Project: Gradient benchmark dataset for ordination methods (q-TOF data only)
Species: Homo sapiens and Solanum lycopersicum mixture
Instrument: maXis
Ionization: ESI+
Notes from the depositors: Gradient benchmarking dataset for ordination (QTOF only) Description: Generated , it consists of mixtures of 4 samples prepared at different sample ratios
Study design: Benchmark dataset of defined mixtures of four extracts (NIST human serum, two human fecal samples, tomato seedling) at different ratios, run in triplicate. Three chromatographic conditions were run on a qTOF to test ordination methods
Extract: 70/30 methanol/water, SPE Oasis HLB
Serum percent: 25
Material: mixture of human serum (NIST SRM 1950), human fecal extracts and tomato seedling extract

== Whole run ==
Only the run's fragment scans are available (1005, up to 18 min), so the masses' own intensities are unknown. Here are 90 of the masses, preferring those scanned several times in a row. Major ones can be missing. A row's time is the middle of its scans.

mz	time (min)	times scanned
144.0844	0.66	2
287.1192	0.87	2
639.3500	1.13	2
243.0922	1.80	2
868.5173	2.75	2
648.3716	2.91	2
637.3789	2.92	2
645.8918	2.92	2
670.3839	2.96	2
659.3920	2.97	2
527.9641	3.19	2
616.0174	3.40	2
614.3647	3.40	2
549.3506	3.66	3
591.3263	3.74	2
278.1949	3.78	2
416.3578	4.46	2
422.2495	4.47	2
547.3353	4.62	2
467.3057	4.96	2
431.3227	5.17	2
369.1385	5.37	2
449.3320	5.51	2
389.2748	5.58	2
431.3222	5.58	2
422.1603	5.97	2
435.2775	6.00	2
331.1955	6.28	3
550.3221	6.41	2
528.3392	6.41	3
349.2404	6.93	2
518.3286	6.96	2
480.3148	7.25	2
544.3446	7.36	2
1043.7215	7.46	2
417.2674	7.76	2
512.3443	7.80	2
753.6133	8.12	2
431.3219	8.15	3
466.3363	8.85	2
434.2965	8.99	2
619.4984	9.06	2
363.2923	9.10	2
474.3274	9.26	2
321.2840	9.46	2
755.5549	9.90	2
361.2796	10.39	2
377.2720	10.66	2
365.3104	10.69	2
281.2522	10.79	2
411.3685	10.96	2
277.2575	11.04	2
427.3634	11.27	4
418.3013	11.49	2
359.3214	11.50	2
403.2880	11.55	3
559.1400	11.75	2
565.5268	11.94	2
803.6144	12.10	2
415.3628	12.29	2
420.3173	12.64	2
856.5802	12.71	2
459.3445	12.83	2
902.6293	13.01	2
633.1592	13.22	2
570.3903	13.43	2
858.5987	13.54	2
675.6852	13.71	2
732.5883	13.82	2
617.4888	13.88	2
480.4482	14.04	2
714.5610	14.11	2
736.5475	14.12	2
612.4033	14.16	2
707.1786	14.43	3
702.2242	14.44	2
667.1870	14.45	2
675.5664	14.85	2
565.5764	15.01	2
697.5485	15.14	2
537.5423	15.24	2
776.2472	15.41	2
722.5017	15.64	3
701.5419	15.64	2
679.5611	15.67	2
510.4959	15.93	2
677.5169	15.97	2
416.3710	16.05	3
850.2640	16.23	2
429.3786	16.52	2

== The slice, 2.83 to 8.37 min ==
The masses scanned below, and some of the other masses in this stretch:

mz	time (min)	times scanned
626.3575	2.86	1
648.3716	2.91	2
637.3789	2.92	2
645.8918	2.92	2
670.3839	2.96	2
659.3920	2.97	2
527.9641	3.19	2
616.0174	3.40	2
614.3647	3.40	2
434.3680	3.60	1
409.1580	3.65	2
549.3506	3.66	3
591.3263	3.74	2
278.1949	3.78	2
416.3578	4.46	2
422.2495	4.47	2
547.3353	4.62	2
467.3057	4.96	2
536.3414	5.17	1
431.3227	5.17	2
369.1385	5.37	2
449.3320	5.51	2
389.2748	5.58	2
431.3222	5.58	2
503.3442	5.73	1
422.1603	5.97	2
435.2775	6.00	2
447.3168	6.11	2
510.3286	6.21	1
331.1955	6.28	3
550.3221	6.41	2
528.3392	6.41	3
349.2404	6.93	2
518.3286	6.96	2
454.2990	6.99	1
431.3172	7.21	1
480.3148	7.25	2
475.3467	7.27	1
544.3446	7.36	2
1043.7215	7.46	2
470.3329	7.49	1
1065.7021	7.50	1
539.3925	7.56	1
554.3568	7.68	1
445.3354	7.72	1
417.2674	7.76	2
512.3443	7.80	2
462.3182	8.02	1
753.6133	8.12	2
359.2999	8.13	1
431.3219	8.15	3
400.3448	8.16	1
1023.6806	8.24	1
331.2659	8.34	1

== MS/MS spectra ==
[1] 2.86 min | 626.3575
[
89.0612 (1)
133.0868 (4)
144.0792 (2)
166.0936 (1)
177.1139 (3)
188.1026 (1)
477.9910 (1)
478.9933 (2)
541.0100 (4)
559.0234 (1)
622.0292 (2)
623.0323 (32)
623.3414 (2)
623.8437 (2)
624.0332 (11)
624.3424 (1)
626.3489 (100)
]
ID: Best ion formula, uncertain: C30H53NNaO11+. Another ion of the same compound would help confirm this.

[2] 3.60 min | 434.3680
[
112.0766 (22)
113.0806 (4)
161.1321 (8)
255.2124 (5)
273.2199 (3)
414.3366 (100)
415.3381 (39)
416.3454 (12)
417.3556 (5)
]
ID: C27H48NO3+; most likely C27H47NO3 as [M+H]+. No structure assigned.

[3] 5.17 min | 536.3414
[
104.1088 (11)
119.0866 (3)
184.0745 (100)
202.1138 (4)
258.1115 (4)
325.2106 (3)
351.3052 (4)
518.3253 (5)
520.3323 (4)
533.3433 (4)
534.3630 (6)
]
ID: Tentatively the lipid LPC 18:2;O (C26H50NO8P, [M+H]+).
Peaks: 104.1088: C5H14NO+; 518.3253: C26H49NO7P+ (H2O lost)

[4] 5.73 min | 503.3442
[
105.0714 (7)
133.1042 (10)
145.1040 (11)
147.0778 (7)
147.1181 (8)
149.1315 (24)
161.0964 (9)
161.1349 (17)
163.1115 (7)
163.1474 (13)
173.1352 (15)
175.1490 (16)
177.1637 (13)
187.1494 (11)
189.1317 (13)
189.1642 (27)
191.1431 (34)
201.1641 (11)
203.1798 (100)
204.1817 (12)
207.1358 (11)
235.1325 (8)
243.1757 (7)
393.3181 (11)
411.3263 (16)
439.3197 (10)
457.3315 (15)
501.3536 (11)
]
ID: [M+H]+ of C30H46O6; probably Medicagenic acid, CC1(C)CCC2(C(=O)O)CCC3(C)C(=CCC4C5(C)CC(O)C(O)C(C)(C(=O)O)C5CCC43C)C2C1 or a near isomer. Class: Prenol lipids.
Candidates for C30H46O6 [M+H]+, with the chance of each: Medicagenic acid, CC1(C)CCC2(C(=O)O)CCC3(C)C(=CCC4C5(C)CC(O)C(O)C(C)(C(=O)O)C5CCC43C)C2C1 38%; none of these 62%
Peaks: 105.0714: C8H9+; 147.1181: C11H15+; 149.1315: C11H17+; 161.0964: C11H13O+; 163.1115: C11H15O+; 163.1474: C12H19+; 175.1490: C13H19+; 177.1637: C13H21+; 187.1494: C14H19+; 189.1642: C14H21+; 191.1431: C13H19O+; 201.1641: C15H21+; 203.1798: C15H23+; 207.1358: C13H19O2+; 235.1325: C14H19O3+; 243.1757: C17H23O+; 411.3263: C28H43O2+ (C2H4O4 lost); 439.3197: C29H43O3+ (CH2O2 + H2O lost); 457.3315: C29H45O4+ (CH2O2 lost)

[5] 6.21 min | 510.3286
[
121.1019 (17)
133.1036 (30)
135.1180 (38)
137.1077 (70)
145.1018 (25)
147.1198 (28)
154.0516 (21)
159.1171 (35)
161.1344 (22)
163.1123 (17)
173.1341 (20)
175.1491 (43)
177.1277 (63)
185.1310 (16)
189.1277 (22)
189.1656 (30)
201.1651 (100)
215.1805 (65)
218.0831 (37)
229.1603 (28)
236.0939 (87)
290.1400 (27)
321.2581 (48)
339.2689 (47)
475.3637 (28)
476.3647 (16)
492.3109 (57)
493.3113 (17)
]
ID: Best ion formula, uncertain: C28H48NO5S+. A better scan would help confirm this.
Peaks: 121.1019: C9H13+; 133.1036: C7H17S+; 135.1180: C10H15+; 145.1018: C11H13+; 147.1198: C8H19S+; 159.1171: C12H15+; 161.1344: C9H21S+; 163.1123: C11H15O+; 175.1491: C13H19+; 177.1277: C12H17O+; 185.1310: C14H17+; 189.1277: C13H17O+; 321.2581: C21H37S+ (C7H11NO5 lost); 492.3109: C28H46NO4S+ (H2O lost)

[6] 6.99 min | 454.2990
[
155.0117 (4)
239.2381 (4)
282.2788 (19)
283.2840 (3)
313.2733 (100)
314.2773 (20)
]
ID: Likely the lipid LPE 16:0 (C21H44NO7P, [M+H]+).
Peaks: 282.2788: C18H36NO+ (C3H9O6P lost); 313.2733: C19H37O3+ (C2H8NO4P lost)

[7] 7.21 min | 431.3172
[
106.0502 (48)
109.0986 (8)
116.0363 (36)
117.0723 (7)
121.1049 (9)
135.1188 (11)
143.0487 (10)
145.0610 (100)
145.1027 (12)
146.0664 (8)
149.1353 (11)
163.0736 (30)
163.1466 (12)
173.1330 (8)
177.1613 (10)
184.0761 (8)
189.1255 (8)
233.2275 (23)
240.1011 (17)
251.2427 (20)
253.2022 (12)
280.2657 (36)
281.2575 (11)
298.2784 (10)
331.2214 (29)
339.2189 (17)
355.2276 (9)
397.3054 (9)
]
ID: Best ion formula, uncertain: C27H43O4+. A better scan would help confirm this. Much of the strong signal is not assigned to this ion.

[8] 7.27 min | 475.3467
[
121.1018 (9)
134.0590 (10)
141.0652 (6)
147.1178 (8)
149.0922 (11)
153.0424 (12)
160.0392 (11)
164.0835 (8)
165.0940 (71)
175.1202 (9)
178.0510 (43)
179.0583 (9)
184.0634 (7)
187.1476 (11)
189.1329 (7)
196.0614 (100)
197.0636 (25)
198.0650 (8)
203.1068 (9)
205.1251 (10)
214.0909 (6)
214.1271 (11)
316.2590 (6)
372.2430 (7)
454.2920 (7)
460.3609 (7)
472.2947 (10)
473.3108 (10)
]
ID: Best ion formula, uncertain: C29H47O5+. A better scan would help confirm this. Much of the strong signal is not assigned to this ion.

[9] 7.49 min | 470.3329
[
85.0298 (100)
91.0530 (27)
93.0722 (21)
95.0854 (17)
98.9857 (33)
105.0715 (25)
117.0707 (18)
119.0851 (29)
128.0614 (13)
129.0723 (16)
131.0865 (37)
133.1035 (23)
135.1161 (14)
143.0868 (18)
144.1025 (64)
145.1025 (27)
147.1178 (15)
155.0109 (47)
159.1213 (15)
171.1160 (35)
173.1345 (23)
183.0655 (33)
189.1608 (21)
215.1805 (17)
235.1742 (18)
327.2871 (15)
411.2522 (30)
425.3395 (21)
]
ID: Ion formula C29H44NO4+; adduct and structure open.
Peaks: 85.0298: C4H5O2+; 91.0530: C7H7+; 95.0854: C7H11+; 105.0715: C8H9+; 117.0707: C9H9+; 119.0851: C9H11+; 131.0865: C10H11+; 135.1161: C10H15+; 143.0868: C11H11+; 144.1025: C7H14NO2+; 145.1025: C11H13+; 147.1178: C11H15+; 171.1160: C13H15+; 183.0655: C9H11O4+; 215.1805: C16H23+; 327.2871: C20H39O3+ (C9H5NO lost); 411.2522: C26H35O4+ (C3H9N lost)

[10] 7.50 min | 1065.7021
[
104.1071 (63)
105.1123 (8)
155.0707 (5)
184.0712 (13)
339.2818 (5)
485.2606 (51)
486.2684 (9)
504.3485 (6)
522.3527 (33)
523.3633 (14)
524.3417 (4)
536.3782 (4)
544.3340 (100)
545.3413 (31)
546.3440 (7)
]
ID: Ion formula C52H104N2NaO14P2+; adduct and structure open. Much of the strong signal is not assigned to this ion.

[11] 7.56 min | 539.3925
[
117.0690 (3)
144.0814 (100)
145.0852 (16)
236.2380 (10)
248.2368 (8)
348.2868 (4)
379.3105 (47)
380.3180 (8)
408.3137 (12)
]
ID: C33H51N2O4+; most likely C33H50N2O4 as [M+H]+. No structure assigned.
Peaks: 144.0814: C10H10N+; 236.2380: C16H30N+; 248.2368: C17H30N+; 348.2868: C22H38NO2+ (C11H13NO2 lost); 379.3105: C26H39N2+ (C7H12O4 lost); 380.3180: C23H42NO3+ (C10H9NO lost)

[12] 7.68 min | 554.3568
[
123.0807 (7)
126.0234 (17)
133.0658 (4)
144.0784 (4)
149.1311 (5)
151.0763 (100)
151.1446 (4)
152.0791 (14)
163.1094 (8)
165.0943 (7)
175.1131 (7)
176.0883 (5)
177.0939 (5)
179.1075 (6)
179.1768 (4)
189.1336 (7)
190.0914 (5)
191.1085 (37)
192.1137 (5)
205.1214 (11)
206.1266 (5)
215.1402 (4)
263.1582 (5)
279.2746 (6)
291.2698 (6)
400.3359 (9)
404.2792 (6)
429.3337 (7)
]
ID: Best ion formula, uncertain: C30H52NO6S+. A better scan would help confirm this.
Peaks: 123.0807: C8H11O+; 126.0234: C2H8NO3S+; 149.1311: C11H17+; 151.0763: C9H11O2+; 165.0943: C7H17O2S+; 177.0939: C8H17O2S+; 179.1075: C11H15O2+; 190.0914: C8H16NO2S+; 205.1214: C13H17O2+; 291.2698: C20H35O+; 429.3337: C28H45O3+ (C2H7NO3S lost)

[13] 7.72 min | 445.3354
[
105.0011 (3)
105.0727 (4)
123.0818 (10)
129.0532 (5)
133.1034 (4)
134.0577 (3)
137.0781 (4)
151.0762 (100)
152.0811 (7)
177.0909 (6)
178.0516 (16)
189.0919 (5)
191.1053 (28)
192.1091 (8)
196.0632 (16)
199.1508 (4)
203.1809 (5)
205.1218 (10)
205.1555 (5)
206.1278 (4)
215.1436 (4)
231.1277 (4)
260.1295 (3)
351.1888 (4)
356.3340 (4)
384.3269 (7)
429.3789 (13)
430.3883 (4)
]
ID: Best ion formula, uncertain: C28H45O4+. A better scan would help confirm this.
Peaks: 123.0818: C8H11O+; 129.0532: C6H9O3+; 151.0762: C9H11O2+; 177.0909: C11H13O2+; 189.0919: C12H13O2+; 191.1053: C12H15O2+; 203.1809: C15H23+; 205.1218: C13H17O2+

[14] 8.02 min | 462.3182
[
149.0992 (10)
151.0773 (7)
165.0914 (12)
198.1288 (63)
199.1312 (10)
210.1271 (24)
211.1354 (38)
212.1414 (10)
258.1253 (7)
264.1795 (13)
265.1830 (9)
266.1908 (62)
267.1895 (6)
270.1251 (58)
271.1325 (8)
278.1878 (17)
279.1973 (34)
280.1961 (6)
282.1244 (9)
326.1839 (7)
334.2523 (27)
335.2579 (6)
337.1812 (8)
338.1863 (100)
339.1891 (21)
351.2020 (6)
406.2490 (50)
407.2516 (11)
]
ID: [M+H]+ of C29H39N3O2; probably echinulin, C=CC(C)(C)c1[nH]c2c(CC=C(C)C)cc(CC=C(C)C)cc2c1CC1N=C(O)C(C)N=C1O or a near isomer. Class: Carboxylic acids and derivatives.
Candidates for C29H39N3O2 [M+H]+, with the chance of each: echinulin, C=CC(C)(C)c1[nH]c2c(CC=C(C)C)cc(CC=C(C)C)cc2c1CC1N=C(O)C(C)N=C1O 42%; C=CC(C)(C)c1[nH]c2cc(CC=C(C)C)c(CC=C(C)C)cc2c1CC1NC(=O)C(C)NC1=O 4%; none of these 54%
Peaks: 165.0914: C10H13O2+; 198.1288: C14H16N+; 210.1271: C15H16N+; 266.1908: C19H24N+ (C10H16N2O2 lost); 270.1251: C15H16N3O2+ (C14H24 lost); 282.1244: C16H16N3O2+ (C13H24 lost); 326.1839: C19H24N3O2+ (C10H16 lost); 338.1863: C20H24N3O2+ (C9H16 lost); 406.2490: C25H32N3O2+ (C4H8 lost)

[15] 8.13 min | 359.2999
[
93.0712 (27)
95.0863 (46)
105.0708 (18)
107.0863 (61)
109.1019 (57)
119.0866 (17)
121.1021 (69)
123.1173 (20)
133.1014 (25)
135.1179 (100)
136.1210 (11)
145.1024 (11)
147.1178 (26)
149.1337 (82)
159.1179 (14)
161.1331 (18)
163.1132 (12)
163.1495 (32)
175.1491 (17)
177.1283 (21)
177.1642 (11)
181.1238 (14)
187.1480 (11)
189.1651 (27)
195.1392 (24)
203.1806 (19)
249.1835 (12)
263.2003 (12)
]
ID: [M+H-H2O]+ of C24H40O3; best candidate, uncertain: Lithocholic acid, CC(CCC(=O)O)C1CCC2C3CCC4CC(O)CCC4(C)C3CCC12C. Class: Steroids and steroid derivatives.
Candidates for C24H40O3 [M+H-H2O]+, with the chance of each: Lithocholic acid, CC(CCC(=O)O)C1CCC2C3CCC4CC(O)CCC4(C)C3CCC12C 60%; CC(CCC(=O)O)C1CCC2C3CCC4CCCC(O)C4(C)C3CCC12C 4%; 7alpha-Hydroxy-5beta-cholan-24-oic Acid, CC(CCC(=O)O)C1CCC2C3C(O)CC4CCCCC4(C)C3CCC12C 3%; none of these 33%
Peaks: 93.0712: C7H9+; 95.0863: C7H11+; 105.0708: C8H9+; 107.0863: C8H11+; 109.1019: C8H13+; 119.0866: C9H11+; 121.1021: C9H13+; 123.1173: C9H15+; 133.1014: C10H13+; 135.1179: C10H15+; 145.1024: C11H13+; 147.1178: C11H15+; 149.1337: C11H17+; 159.1179: C12H15+; 161.1331: C12H17+ (C12H22O2 lost); 163.1132: C11H15O+ (C13H24O lost); 163.1495: C12H19+ (C12H20O2 lost); 175.1491: C13H19+ (C11H20O2 lost); 177.1283: C12H17O+ (C12H22O lost); 177.1642: C13H21+ (C11H18O2 lost); 181.1238: C11H17O2+ (C13H22 lost); 187.1480: C14H19+ (C10H20O2 lost); 189.1651: C14H21+ (C10H18O2 lost); 195.1392: C12H19O2+ (C12H20 lost); 203.1806: C15H23+ (C9H16O2 lost); 249.1835: C16H25O2+ (C8H14 lost); 263.2003: C17H27O2+ (C7H12 lost)

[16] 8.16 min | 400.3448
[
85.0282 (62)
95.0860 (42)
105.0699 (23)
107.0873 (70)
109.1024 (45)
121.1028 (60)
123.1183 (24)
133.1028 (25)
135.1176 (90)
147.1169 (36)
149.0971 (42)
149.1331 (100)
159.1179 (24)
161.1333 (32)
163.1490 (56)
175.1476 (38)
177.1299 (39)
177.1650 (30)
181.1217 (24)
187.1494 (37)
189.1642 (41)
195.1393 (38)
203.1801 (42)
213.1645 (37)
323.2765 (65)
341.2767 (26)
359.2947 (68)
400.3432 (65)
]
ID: Best ion formula, uncertain: C23H46NO4+. A better scan would help confirm this.
Peaks: 85.0282: C4H5O2+; 95.0860: C7H11+; 105.0699: C8H9+; 107.0873: C8H11+; 109.1024: C8H13+; 121.1028: C9H13+; 123.1183: C9H15+; 133.1028: C10H13+; 135.1176: C10H15+; 147.1169: C11H15+; 149.0971: C10H13O+; 149.1331: C11H17+; 159.1179: C12H15+; 161.1333: C12H17+; 163.1490: C12H19+; 175.1476: C13H19+; 177.1650: C13H21+; 181.1217: C11H17O2+; 187.1494: C14H19+; 189.1642: C14H21+; 195.1393: C12H19O2+; 203.1801: C15H23+; 213.1645: C16H21+; 400.3432: C23H46NO4+ (precursor)

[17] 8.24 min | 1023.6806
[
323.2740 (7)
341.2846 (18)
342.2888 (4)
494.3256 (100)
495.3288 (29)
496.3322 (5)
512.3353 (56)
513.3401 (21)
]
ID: Best ion formula, uncertain: C62H91N2O10+. Class: Steroids and steroid derivatives.
Candidates for C31H45NO5 [2M+H]+, with the chance of each: CC(CCC(=O)Nc1ccc(O)c(C(=O)O)c1)C1CCC2C3CCC4CC(O)CCC4(C)C3CCC12C (in silico) 19%; none of these 81%
Peaks: 323.2740: C24H35+; 341.2846: C24H37O+; 494.3256: C31H44NO4+

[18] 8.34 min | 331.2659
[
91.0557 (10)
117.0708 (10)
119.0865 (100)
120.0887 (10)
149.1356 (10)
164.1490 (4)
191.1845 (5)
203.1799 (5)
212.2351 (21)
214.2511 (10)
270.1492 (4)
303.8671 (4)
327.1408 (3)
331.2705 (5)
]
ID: C20H36NaO2+; most likely C20H36O2 as [M+Na]+. No structure assigned.
Peaks: 91.0557: C7H7+; 117.0708: C9H9+; 119.0865: C9H11+; 203.1799: C15H23+

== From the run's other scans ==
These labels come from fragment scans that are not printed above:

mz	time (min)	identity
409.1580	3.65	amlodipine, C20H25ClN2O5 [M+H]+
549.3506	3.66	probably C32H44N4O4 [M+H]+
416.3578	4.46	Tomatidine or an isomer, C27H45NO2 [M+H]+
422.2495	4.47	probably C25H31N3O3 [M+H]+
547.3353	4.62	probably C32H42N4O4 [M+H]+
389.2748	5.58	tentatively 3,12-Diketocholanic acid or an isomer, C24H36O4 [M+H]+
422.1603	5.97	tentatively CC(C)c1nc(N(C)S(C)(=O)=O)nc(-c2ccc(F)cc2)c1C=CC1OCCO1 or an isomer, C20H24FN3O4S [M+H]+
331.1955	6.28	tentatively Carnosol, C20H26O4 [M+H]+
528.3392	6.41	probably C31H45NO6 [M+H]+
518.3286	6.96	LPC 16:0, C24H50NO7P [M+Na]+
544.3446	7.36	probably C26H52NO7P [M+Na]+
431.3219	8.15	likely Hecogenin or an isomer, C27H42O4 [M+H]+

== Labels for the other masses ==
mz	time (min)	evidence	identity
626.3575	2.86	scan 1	tentatively C30H53NNaO11+, in a PEG-type series, so probably a contaminant
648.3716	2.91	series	likely a PEG-type polymer or detergent, in a series with steps of C2H4O
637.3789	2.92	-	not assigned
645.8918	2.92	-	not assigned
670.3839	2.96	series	likely a PEG-type polymer or detergent, in a series with steps of C2H4O
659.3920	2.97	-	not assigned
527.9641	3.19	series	likely a PEG-type polymer or detergent, in a series with steps of C2H4O
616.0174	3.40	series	likely a PEG-type polymer or detergent, in a series with steps of C2H4O
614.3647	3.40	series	likely a PEG-type polymer or detergent, in a series with steps of C2H4O
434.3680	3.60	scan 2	probably C27H47NO3 [M+H]+
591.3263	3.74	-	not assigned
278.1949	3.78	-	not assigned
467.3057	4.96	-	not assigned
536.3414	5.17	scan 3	tentatively LPC 18:2;O, C26H50NO8P [M+H]+
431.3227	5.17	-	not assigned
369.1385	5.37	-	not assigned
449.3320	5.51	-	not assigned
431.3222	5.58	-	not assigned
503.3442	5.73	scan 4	likely Medicagenic acid or an isomer, C30H46O6 [M+H]+
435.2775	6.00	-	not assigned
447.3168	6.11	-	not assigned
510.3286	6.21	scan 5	tentatively C28H48NO5S+
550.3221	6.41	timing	probably [M+Na]+ of the molecule that gives 528.3392 (C31H45NO6)
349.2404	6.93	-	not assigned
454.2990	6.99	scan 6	likely LPE 16:0, C21H44NO7P [M+H]+
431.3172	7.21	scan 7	tentatively C27H43O4+ (the spectrum may be mixed)
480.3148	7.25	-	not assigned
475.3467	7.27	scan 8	tentatively C29H47O5+ (the spectrum may be mixed)
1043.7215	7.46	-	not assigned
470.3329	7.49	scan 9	C29H44NO4+
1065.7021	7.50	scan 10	probably C52H104N2NaO14P2+ (the spectrum may be mixed)
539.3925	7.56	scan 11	probably C33H50N2O4 [M+H]+
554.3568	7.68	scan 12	tentatively C30H52NO6S+
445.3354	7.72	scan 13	tentatively C28H45O4+
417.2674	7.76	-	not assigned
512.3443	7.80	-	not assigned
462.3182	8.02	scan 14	likely echinulin or an isomer, C29H39N3O2 [M+H]+
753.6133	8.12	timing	probably [2M+H]+ of the molecule that gives 359.2999 (tentatively Lithocholic acid)
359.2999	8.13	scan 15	tentatively Lithocholic acid, C24H40O3 [M+H-H2O]+
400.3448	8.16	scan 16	tentatively C23H46NO4+
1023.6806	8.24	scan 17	tentatively C62H91N2O10+
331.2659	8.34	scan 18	probably C20H36O2 [M+Na]+

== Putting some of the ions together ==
- At 6.41 min, 2 masses probably come from one molecule, C31H45NO6: 528.3392 [M+H]+ and 550.3221 [M+Na]+.
- At 8.13 min, 2 masses probably come from one molecule, tentatively Lithocholic acid (C24H40O3): 359.2999 [M+H-H2O]+ and 753.6133 [2M+H]+.